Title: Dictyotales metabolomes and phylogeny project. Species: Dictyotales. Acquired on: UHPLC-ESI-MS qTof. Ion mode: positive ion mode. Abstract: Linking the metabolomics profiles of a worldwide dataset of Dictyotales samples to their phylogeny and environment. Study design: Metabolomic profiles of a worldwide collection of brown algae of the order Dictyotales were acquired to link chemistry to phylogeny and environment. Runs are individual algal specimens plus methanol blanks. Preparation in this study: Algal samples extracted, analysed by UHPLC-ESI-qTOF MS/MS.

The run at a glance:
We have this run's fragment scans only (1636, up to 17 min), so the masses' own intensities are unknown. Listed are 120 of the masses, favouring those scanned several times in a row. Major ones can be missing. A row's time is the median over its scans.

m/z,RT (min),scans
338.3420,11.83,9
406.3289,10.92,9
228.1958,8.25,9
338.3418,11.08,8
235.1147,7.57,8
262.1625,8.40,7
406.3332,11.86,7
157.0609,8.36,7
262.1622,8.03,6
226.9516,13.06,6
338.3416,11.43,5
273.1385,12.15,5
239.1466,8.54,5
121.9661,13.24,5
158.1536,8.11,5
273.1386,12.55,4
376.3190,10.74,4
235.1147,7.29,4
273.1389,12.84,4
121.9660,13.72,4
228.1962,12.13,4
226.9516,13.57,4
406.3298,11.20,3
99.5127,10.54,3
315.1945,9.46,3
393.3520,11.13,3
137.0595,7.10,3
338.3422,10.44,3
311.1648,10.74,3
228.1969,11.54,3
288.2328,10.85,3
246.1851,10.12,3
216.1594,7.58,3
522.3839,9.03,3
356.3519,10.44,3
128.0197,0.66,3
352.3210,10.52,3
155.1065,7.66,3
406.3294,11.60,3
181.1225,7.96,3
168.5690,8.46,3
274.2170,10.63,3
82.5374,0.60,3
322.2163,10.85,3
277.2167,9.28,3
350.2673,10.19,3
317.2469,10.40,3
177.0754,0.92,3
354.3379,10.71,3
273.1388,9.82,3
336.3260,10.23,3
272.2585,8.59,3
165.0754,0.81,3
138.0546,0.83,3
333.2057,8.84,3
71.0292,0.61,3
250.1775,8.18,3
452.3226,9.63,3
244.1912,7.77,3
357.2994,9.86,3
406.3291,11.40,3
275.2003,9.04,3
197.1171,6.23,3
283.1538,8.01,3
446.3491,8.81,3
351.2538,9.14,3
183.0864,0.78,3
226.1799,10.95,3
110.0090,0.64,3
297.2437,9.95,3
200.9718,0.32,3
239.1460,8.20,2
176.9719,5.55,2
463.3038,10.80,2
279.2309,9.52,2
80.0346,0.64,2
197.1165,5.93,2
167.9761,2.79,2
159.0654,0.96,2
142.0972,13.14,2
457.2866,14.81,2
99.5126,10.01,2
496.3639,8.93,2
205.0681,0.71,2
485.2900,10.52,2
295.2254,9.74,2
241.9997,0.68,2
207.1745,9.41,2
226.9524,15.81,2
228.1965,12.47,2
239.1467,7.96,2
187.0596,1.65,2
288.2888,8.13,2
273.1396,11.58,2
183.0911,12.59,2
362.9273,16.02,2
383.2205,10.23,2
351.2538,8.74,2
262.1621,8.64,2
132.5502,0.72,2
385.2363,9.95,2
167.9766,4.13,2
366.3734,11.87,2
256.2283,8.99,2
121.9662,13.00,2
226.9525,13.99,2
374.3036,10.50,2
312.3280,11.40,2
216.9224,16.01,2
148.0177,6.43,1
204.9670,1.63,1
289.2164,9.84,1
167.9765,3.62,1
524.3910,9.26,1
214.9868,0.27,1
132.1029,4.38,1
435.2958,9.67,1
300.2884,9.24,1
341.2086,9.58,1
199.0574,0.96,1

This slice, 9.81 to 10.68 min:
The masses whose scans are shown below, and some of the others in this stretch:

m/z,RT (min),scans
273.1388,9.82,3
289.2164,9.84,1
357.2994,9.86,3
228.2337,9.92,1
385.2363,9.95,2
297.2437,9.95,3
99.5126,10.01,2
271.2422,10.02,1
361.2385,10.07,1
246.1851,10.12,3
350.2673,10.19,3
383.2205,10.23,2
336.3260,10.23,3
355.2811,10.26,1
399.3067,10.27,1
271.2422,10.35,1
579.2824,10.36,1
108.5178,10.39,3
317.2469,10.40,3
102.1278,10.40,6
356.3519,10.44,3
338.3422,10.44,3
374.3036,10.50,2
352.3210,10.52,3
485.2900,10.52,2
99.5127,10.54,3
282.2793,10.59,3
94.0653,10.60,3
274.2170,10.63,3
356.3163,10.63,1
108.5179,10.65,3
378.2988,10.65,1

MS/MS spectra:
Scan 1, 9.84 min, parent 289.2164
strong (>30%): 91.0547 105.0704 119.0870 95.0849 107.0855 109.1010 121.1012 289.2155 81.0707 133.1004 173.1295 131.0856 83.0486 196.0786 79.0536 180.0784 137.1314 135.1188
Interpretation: Ion formula C19H29O2+; adduct and structure open.
Peak assignments: 79.0536 C6H7+ | 81.0707 C6H9+ | 83.0486 C5H7O+ | 91.0547 C7H7+ | 95.0849 C7H11+ | 105.0704 C8H9+ | 107.0855 C8H11+ | 109.1010 C8H13+ | 121.1012 C9H13+ | 131.0856 C10H11+ | 133.1004 C10H13+ | 289.2155 precursor
Chance of each structure for C19H28O2 [M+H]+: Normethandrone, CC1(O)CCC2C3CCC4=CC(=O)CCC4C3CCC21C (0.07) | CC12C=CCC1C1CCC3COC(=O)CCC3(C)C1CC2 (0.03) | Trestolone, CC1CC2=CC(=O)CCC2C2CCC3(C)C(O)CCC3C12 (0.03) | something else (0.87)

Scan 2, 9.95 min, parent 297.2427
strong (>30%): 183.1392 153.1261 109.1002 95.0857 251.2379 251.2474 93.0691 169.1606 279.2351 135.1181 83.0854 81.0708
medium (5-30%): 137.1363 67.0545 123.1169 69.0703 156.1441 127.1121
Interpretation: Ion formula C18H33O3+; adduct and structure open.

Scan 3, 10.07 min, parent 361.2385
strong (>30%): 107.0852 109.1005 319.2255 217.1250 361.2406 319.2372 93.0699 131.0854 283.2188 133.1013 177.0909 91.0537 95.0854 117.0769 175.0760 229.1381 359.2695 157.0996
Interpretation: Best ion formula, uncertain: C22H33O4+. A better scan would help confirm this.

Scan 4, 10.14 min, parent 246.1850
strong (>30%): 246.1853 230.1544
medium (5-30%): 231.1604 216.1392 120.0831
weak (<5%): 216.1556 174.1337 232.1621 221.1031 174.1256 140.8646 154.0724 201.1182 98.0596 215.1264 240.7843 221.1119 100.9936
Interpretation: Best ion formula, uncertain: C16H24NO+. The call may need more than this one scan.
Peak assignments: 98.0596 C5H8NO+ | 216.1392 C14H18NO+ | 230.1544 C15H20NO+ | 246.1853 precursor

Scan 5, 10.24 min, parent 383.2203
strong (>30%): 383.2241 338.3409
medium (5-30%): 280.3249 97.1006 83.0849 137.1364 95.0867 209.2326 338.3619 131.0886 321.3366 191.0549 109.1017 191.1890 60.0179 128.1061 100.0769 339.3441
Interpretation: Best ion formula, uncertain: C24H31O4+. A better scan would help confirm this. Some main peaks are unassigned, so the spectrum may be mixed.

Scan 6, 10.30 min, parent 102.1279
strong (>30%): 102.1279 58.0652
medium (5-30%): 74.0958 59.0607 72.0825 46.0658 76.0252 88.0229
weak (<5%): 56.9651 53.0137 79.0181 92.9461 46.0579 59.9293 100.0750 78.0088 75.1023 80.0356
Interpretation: [M+H]+ of C6H15N; best candidate, uncertain: Triethylamine, CCN(CC)CC. A better scan would help confirm this.
Peak assignments: 46.0658 C2H8N+ | 58.0652 C3H8N+ | 74.0958 C4H12N+ | 102.1279 precursor
Chance of each structure for C6H15N [M+H]+: Triethylamine, CCN(CC)CC (0.61) | something else (0.39)

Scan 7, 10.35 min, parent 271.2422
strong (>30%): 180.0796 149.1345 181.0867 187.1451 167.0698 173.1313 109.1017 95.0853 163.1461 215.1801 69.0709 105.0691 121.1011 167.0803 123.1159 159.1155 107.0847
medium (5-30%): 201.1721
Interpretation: Neutral losses: C4H8 to 215.1801. Fragments with one fitting formula: 121.1011 C9H13+, 109.1017 C8H13+, 107.0847 C8H11+, 105.0691 C8H9+, 95.0853 C7H11+, 69.0709 C5H9+. No confident formula. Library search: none.

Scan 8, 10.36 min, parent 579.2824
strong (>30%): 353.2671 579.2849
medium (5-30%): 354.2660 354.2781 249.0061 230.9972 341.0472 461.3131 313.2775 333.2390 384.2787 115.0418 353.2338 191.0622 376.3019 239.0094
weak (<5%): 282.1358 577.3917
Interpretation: Best ion formula, uncertain: C25H48NaO11S+. This ion alone may not settle the call.
Peak assignments: 249.0061 C8H9O7S+ | 333.2390 C19H34NaO3+ | 353.2338 C17H37O5S+ | 461.3131 C24H45O8+ | 579.2849 precursor

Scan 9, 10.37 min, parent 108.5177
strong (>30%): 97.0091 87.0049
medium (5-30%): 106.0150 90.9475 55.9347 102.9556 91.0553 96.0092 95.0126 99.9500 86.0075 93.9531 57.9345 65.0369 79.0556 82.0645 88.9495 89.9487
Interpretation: No confident formula. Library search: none.

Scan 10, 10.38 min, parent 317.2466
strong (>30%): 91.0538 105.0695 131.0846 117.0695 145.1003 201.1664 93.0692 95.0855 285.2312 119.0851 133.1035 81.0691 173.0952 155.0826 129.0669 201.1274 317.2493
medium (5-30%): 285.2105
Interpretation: Ion formula C21H33O2+; adduct and structure open.
Peak assignments: 81.0691 C6H9+ | 91.0538 C7H7+ | 93.0692 C7H9+ | 95.0855 C7H11+ | 105.0695 C8H9+ | 117.0695 C9H9+ | 119.0851 C9H11+ | 131.0846 C10H11+ | 145.1003 C11H13+ | 173.0952 C12H13O+ | 201.1274 C14H17O+ | 317.2493 precursor
Chance of each structure for C21H32O2 [M+H]+: Norboletone, CCC1(O)CCC2C3CCC4=CC(=O)CCC4C3CCC21CC (0.17) | CCC1(O)CCC2C3CCC4CC(=O)C=CC4(C)C3CCC21C (0.06) | COCC1CCC2C3CCC4CC(=O)C=CC4(C)C3CCC12C (0.04) | something else (0.73)

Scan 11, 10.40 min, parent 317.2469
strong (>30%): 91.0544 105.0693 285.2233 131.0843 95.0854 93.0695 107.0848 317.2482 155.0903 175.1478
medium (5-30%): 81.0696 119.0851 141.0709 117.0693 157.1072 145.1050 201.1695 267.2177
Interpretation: Ion formula C21H33O2+; adduct and structure open.

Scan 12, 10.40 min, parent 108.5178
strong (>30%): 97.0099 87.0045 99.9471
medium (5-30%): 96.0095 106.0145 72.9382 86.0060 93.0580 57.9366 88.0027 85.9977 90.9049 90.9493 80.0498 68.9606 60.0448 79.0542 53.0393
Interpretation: No confident formula. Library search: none.

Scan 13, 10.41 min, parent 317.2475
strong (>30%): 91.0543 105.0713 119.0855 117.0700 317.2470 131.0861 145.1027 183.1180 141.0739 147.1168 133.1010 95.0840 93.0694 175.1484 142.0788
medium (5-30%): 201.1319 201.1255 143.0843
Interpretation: Ion formula C21H33O2+; adduct and structure open. A better scan would help confirm this.

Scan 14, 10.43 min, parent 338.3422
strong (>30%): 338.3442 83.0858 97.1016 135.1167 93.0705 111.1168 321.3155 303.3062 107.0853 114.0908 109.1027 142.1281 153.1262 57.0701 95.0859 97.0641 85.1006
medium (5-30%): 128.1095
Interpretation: C22H44NO+; most likely C22H43NO as [M+H]+. No structure assigned.
Peak assignments: 57.0701 C4H9+ | 83.0858 C6H11+ | 85.1006 C6H13+ | 93.0705 C7H9+ | 95.0859 C7H11+ | 97.0641 C6H9O+ | 97.1016 C7H13+ | 107.0853 C8H11+ | 111.1168 C8H15+ | 114.0908 C6H12NO+ | 135.1167 C10H15+ | 303.3062 C22H39+ | 321.3155 C22H41O+ | 338.3442 precursor

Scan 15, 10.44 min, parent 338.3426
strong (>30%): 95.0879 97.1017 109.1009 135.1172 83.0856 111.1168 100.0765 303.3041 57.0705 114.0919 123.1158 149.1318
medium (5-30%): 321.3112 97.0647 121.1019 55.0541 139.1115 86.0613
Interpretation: Fragments with one fitting formula: 135.1172 C10H15+, 121.1019 C9H13+, 114.0919 C6H12NO+, 111.1168 C8H15+, 109.1009 C8H13+, 100.0765 C5H10NO+, 97.1017 C7H13+, 83.0856 C6H11+, 57.0705 C4H9+, 55.0541 C4H7+. No confident formula. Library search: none.

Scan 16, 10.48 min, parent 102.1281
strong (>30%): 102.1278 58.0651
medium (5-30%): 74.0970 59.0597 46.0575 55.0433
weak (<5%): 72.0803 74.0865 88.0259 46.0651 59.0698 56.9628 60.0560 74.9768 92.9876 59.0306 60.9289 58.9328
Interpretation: [M+H]+ of C6H15N; best candidate, uncertain: Triethylamine, CCN(CC)CC. Class: Organonitrogen compounds. A better scan would help confirm this.
Peak assignments: 46.0651 C2H8N+ | 58.0651 C3H8N+ | 72.0803 C4H10N+ | 74.0970 C4H12N+ | 102.1278 precursor
Chance of each structure for C6H15N [M+H]+: Triethylamine, CCN(CC)CC (0.61) | something else (0.39)

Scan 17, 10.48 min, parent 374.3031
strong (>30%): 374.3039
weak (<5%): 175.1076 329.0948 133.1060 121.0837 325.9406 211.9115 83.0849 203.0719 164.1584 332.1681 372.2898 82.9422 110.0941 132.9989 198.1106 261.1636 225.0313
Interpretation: Ion formula C22H41NNaO2+; adduct and structure open. This ion alone may not settle the call.

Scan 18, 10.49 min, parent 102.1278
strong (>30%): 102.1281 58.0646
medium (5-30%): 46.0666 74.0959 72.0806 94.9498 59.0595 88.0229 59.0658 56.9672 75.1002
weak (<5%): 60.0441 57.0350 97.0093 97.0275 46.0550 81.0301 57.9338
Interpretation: [M+H]+ of C6H15N; best candidate, uncertain: Triethylamine, CCN(CC)CC. A better scan would help confirm this.
Peak assignments: 58.0646 C3H8N+ | 72.0806 C4H10N+ | 74.0959 C4H12N+ | 102.1281 precursor
Chance of each structure for C6H15N [M+H]+: Triethylamine, CCN(CC)CC (0.61) | something else (0.39)

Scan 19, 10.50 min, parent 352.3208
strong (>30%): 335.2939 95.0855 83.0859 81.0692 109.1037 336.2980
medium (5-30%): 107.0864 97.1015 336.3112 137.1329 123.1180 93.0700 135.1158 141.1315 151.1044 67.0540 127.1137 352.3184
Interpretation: Ion formula C22H42NO2+; adduct and structure open.
Peak assignments: 67.0540 C5H7+ | 81.0692 C6H9+ | 83.0859 C6H11+ | 93.0700 C7H9+ | 95.0855 C7H11+ | 97.1015 C7H13+ | 107.0864 C8H11+ | 137.1329 C10H17+ | 335.2939 C22H39O2+ | 352.3184 precursor

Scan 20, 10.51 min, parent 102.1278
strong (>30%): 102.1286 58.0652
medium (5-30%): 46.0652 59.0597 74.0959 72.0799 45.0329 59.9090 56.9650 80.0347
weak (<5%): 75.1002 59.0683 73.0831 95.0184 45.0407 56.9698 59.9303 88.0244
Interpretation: [M+H]+ of C6H15N; best candidate, uncertain: Triethylamine, CCN(CC)CC. Class: Organonitrogen compounds. A better scan would help confirm this.
Peak assignments: 46.0652 C2H8N+ | 58.0652 C3H8N+ | 72.0799 C4H10N+ | 74.0959 C4H12N+ | 102.1286 precursor
Chance of each structure for C6H15N [M+H]+: Triethylamine, CCN(CC)CC (0.61) | something else (0.39)

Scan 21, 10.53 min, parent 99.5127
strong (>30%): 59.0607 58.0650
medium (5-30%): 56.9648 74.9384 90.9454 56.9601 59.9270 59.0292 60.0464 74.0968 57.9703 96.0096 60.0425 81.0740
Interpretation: No confident formula. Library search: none.

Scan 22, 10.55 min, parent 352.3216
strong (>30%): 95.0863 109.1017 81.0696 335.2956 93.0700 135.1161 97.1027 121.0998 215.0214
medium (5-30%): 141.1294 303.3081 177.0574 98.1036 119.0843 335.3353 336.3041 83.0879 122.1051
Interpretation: Ion formula C22H42NO2+; adduct and structure open.

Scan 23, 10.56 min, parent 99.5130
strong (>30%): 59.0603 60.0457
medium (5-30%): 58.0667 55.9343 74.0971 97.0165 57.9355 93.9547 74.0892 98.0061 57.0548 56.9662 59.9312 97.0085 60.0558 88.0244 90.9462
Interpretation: No confident formula. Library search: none.

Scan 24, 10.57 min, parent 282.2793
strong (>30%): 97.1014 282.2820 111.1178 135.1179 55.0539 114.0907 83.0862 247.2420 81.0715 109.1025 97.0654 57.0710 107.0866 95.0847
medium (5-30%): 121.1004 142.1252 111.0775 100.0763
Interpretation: Neutral losses: H2O + NH3 to 247.2420. Fragments with one fitting formula: 100.0763 C5H10NO+, 97.1014 C7H13+, 97.0654 C6H9O+, 95.0847 C7H11+, 83.0862 C6H11+, 55.0539 C4H7+. No confident formula. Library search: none.

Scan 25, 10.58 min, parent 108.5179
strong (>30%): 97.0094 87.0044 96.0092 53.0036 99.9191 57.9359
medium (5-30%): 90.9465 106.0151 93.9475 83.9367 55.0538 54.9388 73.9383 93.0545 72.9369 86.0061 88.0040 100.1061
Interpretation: No confident formula. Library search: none.

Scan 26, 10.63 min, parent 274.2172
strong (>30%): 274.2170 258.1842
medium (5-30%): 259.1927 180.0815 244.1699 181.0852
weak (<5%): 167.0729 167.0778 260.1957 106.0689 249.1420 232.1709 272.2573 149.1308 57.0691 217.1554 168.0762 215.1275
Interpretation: Ranked ion formulas (unconfirmed): C18H28NO+ 0.51. Under C18H28NO+: fragment formulas: 258.1842 C17H24NO+, 244.1699 C16H22NO+, 232.1709 C15H22NO+, 57.0691 C4H9+. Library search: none.

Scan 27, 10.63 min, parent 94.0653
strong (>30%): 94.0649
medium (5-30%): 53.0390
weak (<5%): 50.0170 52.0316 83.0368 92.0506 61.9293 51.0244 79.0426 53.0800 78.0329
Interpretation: Ion formula C6H8N+; adduct and structure open. A better scan would help confirm this.
Peak assignments: 53.0390 C4H5+ | 78.0329 C5H4N+ | 79.0426 C5H5N+• | 94.0649 precursor

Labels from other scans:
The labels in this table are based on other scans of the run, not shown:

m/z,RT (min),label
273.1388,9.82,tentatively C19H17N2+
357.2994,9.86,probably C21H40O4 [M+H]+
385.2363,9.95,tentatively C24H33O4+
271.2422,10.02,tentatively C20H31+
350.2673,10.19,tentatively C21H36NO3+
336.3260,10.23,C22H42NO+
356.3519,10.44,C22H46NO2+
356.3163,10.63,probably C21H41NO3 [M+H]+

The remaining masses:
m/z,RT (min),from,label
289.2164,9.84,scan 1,C19H29O2+
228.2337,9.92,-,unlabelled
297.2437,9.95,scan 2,probably C18H33O3+
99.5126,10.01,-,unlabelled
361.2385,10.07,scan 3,tentatively C22H33O4+
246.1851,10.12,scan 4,tentatively C16H24NO+
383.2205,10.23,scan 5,tentatively C24H31O4+ (the spectrum may be mixed)
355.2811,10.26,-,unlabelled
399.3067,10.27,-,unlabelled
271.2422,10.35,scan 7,unlabelled
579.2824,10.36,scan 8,tentatively C25H48NaO11S+
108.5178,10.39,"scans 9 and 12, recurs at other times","unlabelled (perhaps background, or a peak's tail)"
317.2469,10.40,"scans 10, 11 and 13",C21H33O2+
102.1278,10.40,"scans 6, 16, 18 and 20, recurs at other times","tentatively Triethylamine, C6H15N [M+H]+, usually a lab contaminant (perhaps background, or a peak's tail)"
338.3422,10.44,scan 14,probably C22H43NO [M+H]+
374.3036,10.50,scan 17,probably C22H41NNaO2+
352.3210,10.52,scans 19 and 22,C22H42NO2+
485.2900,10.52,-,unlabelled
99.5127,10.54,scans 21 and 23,unlabelled
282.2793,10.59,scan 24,unlabelled
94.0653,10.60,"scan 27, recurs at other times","probably C6H8N+ (perhaps background, or a peak's tail)"
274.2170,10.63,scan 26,unlabelled
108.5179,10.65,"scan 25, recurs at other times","unlabelled (perhaps background, or a peak's tail)"
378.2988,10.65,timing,probably [M+Na]+ of the molecule that gives 356.3163 (C21H41NO3)

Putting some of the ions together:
- At 10.63 min, 2 masses probably come from one molecule, C21H41NO3: 356.3163 [M+H]+ and 378.2988 [M+Na]+.